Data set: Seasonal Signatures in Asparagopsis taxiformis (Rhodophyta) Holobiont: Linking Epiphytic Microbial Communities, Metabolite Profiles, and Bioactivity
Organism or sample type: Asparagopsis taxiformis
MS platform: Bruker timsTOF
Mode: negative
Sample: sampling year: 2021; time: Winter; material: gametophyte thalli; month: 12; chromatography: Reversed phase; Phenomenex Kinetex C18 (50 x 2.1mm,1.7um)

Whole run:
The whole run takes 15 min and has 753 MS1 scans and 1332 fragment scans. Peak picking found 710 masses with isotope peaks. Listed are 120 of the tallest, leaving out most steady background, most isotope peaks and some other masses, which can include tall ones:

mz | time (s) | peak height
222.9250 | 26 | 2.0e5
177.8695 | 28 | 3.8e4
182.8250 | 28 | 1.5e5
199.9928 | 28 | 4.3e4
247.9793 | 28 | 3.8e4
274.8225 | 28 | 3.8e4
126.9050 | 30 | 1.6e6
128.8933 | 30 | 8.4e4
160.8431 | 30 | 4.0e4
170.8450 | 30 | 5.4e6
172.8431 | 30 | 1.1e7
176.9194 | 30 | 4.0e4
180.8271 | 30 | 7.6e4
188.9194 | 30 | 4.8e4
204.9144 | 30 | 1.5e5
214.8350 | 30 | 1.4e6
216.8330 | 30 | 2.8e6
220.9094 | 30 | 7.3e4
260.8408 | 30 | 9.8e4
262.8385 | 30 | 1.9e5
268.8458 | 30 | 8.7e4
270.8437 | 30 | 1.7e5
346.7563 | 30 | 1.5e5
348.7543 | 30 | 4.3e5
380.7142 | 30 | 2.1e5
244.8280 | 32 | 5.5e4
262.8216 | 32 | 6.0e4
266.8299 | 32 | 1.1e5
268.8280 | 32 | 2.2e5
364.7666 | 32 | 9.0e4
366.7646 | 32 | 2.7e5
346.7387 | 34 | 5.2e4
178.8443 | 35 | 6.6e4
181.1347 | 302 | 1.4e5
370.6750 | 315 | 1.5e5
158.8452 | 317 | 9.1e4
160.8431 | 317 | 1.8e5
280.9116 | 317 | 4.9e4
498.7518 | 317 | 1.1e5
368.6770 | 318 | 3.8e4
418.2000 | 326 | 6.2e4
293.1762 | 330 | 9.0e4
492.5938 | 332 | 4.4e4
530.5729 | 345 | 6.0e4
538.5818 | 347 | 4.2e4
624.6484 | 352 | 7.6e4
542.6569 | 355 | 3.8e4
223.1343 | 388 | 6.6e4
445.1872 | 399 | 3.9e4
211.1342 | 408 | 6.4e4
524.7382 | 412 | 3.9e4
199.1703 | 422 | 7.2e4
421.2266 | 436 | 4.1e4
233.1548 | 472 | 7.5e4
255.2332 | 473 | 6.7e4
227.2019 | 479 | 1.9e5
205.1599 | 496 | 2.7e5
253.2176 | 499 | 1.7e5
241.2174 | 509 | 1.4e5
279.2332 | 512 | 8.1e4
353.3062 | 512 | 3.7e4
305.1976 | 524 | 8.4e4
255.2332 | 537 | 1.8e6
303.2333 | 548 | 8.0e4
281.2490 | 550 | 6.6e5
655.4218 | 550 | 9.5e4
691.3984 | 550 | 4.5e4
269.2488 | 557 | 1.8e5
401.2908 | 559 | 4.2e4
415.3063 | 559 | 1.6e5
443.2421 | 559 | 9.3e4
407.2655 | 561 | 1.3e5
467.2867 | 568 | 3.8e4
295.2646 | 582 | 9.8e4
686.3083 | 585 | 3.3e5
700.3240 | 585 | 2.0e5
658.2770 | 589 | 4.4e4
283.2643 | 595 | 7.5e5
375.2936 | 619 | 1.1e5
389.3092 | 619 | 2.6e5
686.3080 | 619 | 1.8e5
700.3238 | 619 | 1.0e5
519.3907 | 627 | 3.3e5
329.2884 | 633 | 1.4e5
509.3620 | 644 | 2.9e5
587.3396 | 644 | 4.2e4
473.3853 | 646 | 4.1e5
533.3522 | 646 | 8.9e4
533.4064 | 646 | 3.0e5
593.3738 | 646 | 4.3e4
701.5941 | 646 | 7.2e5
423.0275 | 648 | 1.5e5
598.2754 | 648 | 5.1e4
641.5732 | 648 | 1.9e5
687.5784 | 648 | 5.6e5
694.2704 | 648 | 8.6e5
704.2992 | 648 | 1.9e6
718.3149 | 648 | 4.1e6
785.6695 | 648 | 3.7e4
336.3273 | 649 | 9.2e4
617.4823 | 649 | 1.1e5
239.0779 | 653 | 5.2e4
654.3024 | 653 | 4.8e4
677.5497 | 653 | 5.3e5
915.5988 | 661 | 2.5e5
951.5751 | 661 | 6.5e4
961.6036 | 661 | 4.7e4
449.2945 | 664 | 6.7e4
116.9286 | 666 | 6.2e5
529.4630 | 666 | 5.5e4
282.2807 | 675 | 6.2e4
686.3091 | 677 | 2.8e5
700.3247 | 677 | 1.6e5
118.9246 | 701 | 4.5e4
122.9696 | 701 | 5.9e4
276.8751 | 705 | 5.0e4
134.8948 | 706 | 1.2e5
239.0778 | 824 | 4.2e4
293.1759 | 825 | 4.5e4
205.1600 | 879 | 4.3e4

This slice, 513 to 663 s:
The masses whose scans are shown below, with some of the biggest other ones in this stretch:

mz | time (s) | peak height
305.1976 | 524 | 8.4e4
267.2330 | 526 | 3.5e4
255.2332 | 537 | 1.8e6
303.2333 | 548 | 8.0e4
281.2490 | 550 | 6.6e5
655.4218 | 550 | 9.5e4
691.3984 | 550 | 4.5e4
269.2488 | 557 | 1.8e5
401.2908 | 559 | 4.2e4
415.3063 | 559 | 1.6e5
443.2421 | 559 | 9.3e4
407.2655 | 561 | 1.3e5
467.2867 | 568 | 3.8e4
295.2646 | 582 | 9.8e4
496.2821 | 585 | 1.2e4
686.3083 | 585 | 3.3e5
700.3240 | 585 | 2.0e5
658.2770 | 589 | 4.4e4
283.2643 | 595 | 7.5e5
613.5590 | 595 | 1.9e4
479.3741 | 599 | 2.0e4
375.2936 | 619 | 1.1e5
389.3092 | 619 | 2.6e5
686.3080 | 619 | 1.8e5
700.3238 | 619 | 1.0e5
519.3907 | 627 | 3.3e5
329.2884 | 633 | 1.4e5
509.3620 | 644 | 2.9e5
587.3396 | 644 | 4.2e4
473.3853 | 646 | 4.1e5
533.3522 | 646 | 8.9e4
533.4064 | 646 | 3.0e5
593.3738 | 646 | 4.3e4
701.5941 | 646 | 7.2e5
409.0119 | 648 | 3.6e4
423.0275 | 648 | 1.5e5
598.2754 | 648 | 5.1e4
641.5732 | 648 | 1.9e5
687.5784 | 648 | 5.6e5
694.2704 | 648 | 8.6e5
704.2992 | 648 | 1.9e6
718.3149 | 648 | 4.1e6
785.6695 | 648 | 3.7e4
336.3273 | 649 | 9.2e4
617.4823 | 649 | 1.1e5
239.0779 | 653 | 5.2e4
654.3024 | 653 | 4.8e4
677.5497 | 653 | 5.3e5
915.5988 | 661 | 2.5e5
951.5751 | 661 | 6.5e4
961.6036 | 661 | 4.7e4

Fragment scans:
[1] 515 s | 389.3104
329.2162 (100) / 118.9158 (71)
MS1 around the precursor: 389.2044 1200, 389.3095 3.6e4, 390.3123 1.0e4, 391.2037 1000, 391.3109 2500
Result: Best ion formula, uncertain: C22H45O3S-. Another ion of the same compound would help confirm this. Some main peaks are unassigned, so the spectrum may be mixed.

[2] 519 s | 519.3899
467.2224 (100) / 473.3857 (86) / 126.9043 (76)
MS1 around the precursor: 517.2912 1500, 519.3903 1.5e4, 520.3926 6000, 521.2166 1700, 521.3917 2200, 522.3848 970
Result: Best ion formula, uncertain: C28H55O8-. Some main peaks are unassigned, so the spectrum may be mixed.

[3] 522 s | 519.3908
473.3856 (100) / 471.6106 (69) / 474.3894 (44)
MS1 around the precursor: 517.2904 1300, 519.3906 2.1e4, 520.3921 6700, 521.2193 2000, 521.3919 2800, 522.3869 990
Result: Best ion formula, uncertain: C28H55O8-.

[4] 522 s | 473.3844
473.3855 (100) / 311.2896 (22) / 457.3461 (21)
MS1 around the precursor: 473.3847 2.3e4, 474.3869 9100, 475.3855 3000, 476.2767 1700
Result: Best ion formula, uncertain: C27H53O6-. Another ion of the same compound would help confirm this.

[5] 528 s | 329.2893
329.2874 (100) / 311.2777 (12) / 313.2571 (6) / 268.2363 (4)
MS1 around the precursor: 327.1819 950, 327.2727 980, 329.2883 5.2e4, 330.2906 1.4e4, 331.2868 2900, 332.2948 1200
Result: Best ion formula, uncertain: C20H41OS-. This scan alone may not settle the call. Estimated probability 0.77.
Assigned peaks:
  m/z 311.2777 C20H39S- (loss of H2O)
  m/z 313.2571 C19H37OS- (loss of CH4)
  m/z 329.2874 precursor

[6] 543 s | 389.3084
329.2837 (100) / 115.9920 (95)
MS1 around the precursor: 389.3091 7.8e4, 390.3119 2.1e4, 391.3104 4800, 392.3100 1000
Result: The ion is C25H41O3-. This scan alone may not settle the call.

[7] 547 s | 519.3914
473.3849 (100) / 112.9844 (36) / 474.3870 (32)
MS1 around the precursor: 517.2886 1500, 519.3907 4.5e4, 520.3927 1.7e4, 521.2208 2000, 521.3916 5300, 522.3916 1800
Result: The ion is C28H55O8-. This scan alone may not settle the call. Estimated probability 0.91.
Assigned peaks:
  m/z 473.3849 C27H53O6- (loss of CH2O2)

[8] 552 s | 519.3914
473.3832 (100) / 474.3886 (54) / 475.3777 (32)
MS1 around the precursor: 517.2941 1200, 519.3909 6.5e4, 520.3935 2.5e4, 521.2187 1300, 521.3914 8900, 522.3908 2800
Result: Best ion formula, uncertain: C28H55O8-. This scan alone may not settle the call. Estimated probability 0.83.
Assigned peaks:
  m/z 473.3832 C27H53O6- (loss of CH2O2)

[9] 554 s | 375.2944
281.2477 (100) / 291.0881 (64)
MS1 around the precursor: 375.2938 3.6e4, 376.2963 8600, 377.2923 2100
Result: Best ion formula, uncertain: C21H43O3S-. Another ion of the same compound would help confirm this. Estimated probability 0.69.
Assigned peaks:
  m/z 281.2477 C18H33O2-

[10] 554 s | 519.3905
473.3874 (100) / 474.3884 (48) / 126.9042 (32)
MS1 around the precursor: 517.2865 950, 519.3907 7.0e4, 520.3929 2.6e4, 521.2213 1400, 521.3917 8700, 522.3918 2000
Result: The ion is C28H55O8-. This scan alone may not settle the call.

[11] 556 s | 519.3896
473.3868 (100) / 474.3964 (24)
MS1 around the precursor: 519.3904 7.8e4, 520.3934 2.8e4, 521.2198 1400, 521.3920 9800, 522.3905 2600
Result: Best ion formula, uncertain: C28H55O8-. Estimated probability 0.72.
Assigned peaks:
  m/z 473.3868 C27H53O6- (loss of CH2O2)

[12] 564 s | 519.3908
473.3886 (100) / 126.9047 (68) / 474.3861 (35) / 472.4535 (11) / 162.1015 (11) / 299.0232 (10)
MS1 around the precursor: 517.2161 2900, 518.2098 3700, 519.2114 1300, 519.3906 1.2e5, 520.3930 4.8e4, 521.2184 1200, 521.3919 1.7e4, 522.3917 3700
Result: Best ion formula, uncertain: C28H55O8-. This scan alone may not settle the call. Some main peaks are unassigned, so the spectrum may be mixed.

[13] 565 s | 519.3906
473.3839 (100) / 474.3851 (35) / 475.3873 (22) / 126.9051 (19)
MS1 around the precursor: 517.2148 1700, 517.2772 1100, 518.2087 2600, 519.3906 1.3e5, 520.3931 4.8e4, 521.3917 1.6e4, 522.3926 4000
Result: The ion is C28H55O8-. This scan alone may not settle the call. Estimated probability 0.95.
Assigned peaks:
  m/z 473.3839 C27H53O6- (loss of CH2O2)

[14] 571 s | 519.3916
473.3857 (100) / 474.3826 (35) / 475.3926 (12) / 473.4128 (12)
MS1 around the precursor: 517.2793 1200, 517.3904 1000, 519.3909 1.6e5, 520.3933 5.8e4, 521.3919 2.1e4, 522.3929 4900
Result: The ion is C28H55O8-. This scan alone may not settle the call. Estimated probability 0.91.
Assigned peaks:
  m/z 473.3857 C27H53O6- (loss of CH2O2)

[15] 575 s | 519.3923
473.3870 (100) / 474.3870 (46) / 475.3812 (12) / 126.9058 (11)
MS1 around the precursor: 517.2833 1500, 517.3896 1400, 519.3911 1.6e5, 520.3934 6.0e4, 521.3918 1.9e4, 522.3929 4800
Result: The ion is C28H55O8-. This scan alone may not settle the call.

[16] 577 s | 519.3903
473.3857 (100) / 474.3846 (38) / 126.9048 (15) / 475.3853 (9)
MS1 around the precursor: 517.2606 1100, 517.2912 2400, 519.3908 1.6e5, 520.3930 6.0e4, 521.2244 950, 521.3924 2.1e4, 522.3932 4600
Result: The ion is C28H55O8-. This scan alone may not settle the call. Estimated probability 0.93.
Assigned peaks:
  m/z 473.3857 C27H53O6- (loss of CH2O2)

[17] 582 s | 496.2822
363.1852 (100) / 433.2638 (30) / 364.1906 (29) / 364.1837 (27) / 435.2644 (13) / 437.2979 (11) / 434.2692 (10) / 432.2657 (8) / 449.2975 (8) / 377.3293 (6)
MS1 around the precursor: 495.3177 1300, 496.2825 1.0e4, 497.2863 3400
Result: Formula candidates: C28H38N3O5- 0.60. Top candidate: [M-H]- of C28H39N3O5. Under C28H38N3O5-: assigned product ions: 435.2644 C27H35N2O3-, 432.2657 C27H34N3O2-.

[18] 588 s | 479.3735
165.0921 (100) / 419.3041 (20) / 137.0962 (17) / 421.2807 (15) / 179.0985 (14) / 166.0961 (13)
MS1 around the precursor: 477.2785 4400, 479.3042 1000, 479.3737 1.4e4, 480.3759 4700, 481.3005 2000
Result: Best ion formula, uncertain: C29H51O5-. This scan alone may not settle the call. Estimated probability 0.82.
Assigned peaks:
  m/z 165.0921 C10H13O2-
Structure candidates for C27H48O3 [M+CH3COO]-, most likely first:
  5beta-cholestane-3alpha,7alpha,12alpha-triol, CC(C)CCCC(C)C1CCC2C3C(O)CC4CC(O)CCC4(C)C3CC(O)C12C 0.10
  other 0.90

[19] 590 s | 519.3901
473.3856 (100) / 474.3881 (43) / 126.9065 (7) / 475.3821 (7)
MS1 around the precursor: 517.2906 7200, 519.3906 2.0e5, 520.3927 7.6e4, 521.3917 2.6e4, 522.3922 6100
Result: The ion is C28H55O8-. This scan alone may not settle the call. Estimated probability 0.91.
Assigned peaks:
  m/z 473.3856 C27H53O6- (loss of CH2O2)

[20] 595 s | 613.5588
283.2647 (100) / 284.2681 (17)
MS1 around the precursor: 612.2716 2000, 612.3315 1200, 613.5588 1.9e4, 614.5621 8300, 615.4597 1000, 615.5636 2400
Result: Formula candidates: C41H73O3- 0.30.

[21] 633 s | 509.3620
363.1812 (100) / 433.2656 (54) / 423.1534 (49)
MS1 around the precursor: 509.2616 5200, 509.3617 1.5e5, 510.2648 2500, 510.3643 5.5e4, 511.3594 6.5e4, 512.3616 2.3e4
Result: Best ion formula, uncertain: C27H54ClO6-. Another ion of the same compound would help confirm this. Some main peaks are unassigned, so the spectrum may be mixed.

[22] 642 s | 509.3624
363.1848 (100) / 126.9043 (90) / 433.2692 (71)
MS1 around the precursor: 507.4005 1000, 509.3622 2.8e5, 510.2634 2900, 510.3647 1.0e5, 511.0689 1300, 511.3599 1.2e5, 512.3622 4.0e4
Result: Best ion formula, uncertain: C27H54ClO6-. Another ion of the same compound would help confirm this. Some main peaks are unassigned, so the spectrum may be mixed.

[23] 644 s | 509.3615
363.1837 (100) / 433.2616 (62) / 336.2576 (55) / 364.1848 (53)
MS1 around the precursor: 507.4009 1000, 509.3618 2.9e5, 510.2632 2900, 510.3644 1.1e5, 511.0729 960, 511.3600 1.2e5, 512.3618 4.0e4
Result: Best ion formula, uncertain: C27H54ClO6-. Another ion of the same compound would help confirm this. Some main peaks are unassigned, so the spectrum may be mixed.

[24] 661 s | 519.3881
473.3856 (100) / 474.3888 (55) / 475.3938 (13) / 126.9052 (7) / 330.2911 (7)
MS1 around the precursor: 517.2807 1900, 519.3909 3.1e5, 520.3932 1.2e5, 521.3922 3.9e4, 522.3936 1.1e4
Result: Best ion formula, uncertain: C28H55O8-. Estimated probability 0.60.
Assigned peaks:
  m/z 473.3856 C27H53O6- (loss of CH2O2)

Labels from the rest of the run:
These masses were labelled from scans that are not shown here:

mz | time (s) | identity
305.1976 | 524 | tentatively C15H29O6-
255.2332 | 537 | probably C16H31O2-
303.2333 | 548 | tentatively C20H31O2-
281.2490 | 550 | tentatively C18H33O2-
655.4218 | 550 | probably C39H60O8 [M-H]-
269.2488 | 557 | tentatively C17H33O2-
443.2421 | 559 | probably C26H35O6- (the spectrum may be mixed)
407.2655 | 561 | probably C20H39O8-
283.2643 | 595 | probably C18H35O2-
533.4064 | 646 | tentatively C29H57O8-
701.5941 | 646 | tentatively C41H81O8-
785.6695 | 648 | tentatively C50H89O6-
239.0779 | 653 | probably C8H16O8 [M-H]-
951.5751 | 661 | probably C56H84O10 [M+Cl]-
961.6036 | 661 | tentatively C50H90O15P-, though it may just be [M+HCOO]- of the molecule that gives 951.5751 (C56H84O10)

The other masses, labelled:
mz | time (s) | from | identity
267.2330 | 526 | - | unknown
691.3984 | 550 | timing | probably [M+Cl]- of the molecule that gives 655.4218 (C39H60O8)
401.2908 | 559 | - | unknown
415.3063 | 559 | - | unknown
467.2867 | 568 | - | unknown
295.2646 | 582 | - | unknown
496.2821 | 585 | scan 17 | unknown
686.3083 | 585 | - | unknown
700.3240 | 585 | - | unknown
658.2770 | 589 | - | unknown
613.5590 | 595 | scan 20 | unknown
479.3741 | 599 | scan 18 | tentatively C29H51O5-
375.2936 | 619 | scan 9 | tentatively C21H43O3S-
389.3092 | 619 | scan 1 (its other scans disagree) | tentatively C22H45O3S- (the spectrum may be mixed)
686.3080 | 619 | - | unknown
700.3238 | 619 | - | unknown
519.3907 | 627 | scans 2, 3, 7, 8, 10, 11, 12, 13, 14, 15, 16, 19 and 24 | tentatively C28H55O8- (the spectrum may be mixed)
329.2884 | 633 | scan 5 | tentatively C20H41OS-
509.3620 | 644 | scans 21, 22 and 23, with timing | probably [M+Cl]- of the molecule that gives 533.4064 (tentatively C27H54O6)
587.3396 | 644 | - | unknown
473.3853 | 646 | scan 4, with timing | probably [M-H]- of the molecule that gives 533.4064 (tentatively C27H54O6)
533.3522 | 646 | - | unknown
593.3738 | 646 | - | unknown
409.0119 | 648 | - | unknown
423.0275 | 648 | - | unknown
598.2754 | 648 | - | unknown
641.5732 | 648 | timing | probably [M-H]- of the molecule that gives 701.5941 (tentatively C39H78O6)
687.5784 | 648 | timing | probably [M+HCOO]- of the molecule that gives 701.5941 (tentatively C39H78O6)
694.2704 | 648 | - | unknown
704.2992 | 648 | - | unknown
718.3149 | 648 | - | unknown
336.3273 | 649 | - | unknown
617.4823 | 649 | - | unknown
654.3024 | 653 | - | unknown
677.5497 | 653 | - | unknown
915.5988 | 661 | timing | probably [M-H]- of the molecule that gives 951.5751 (C56H84O10)

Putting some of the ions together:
- At 550 s, 2 masses probably come from one molecule, C39H60O8: 655.4218 [M-H]- and 691.3984 [M+Cl]-.
- At 646 s, 3 masses probably come from one molecule, C39H78O6: 701.5941 [M+CH3COO]-, 641.5732 [M-H]- and 687.5784 [M+HCOO]-.
- At 646 s, 3 masses probably come from one molecule, C27H54O6: 533.4064 [M+CH3COO]-, 473.3853 [M-H]- and 509.3620 [M+Cl]-.
- At 661 s, 2 masses probably come from one molecule, C56H84O10: 951.5751 [M+Cl]- and 915.5988 [M-H]-.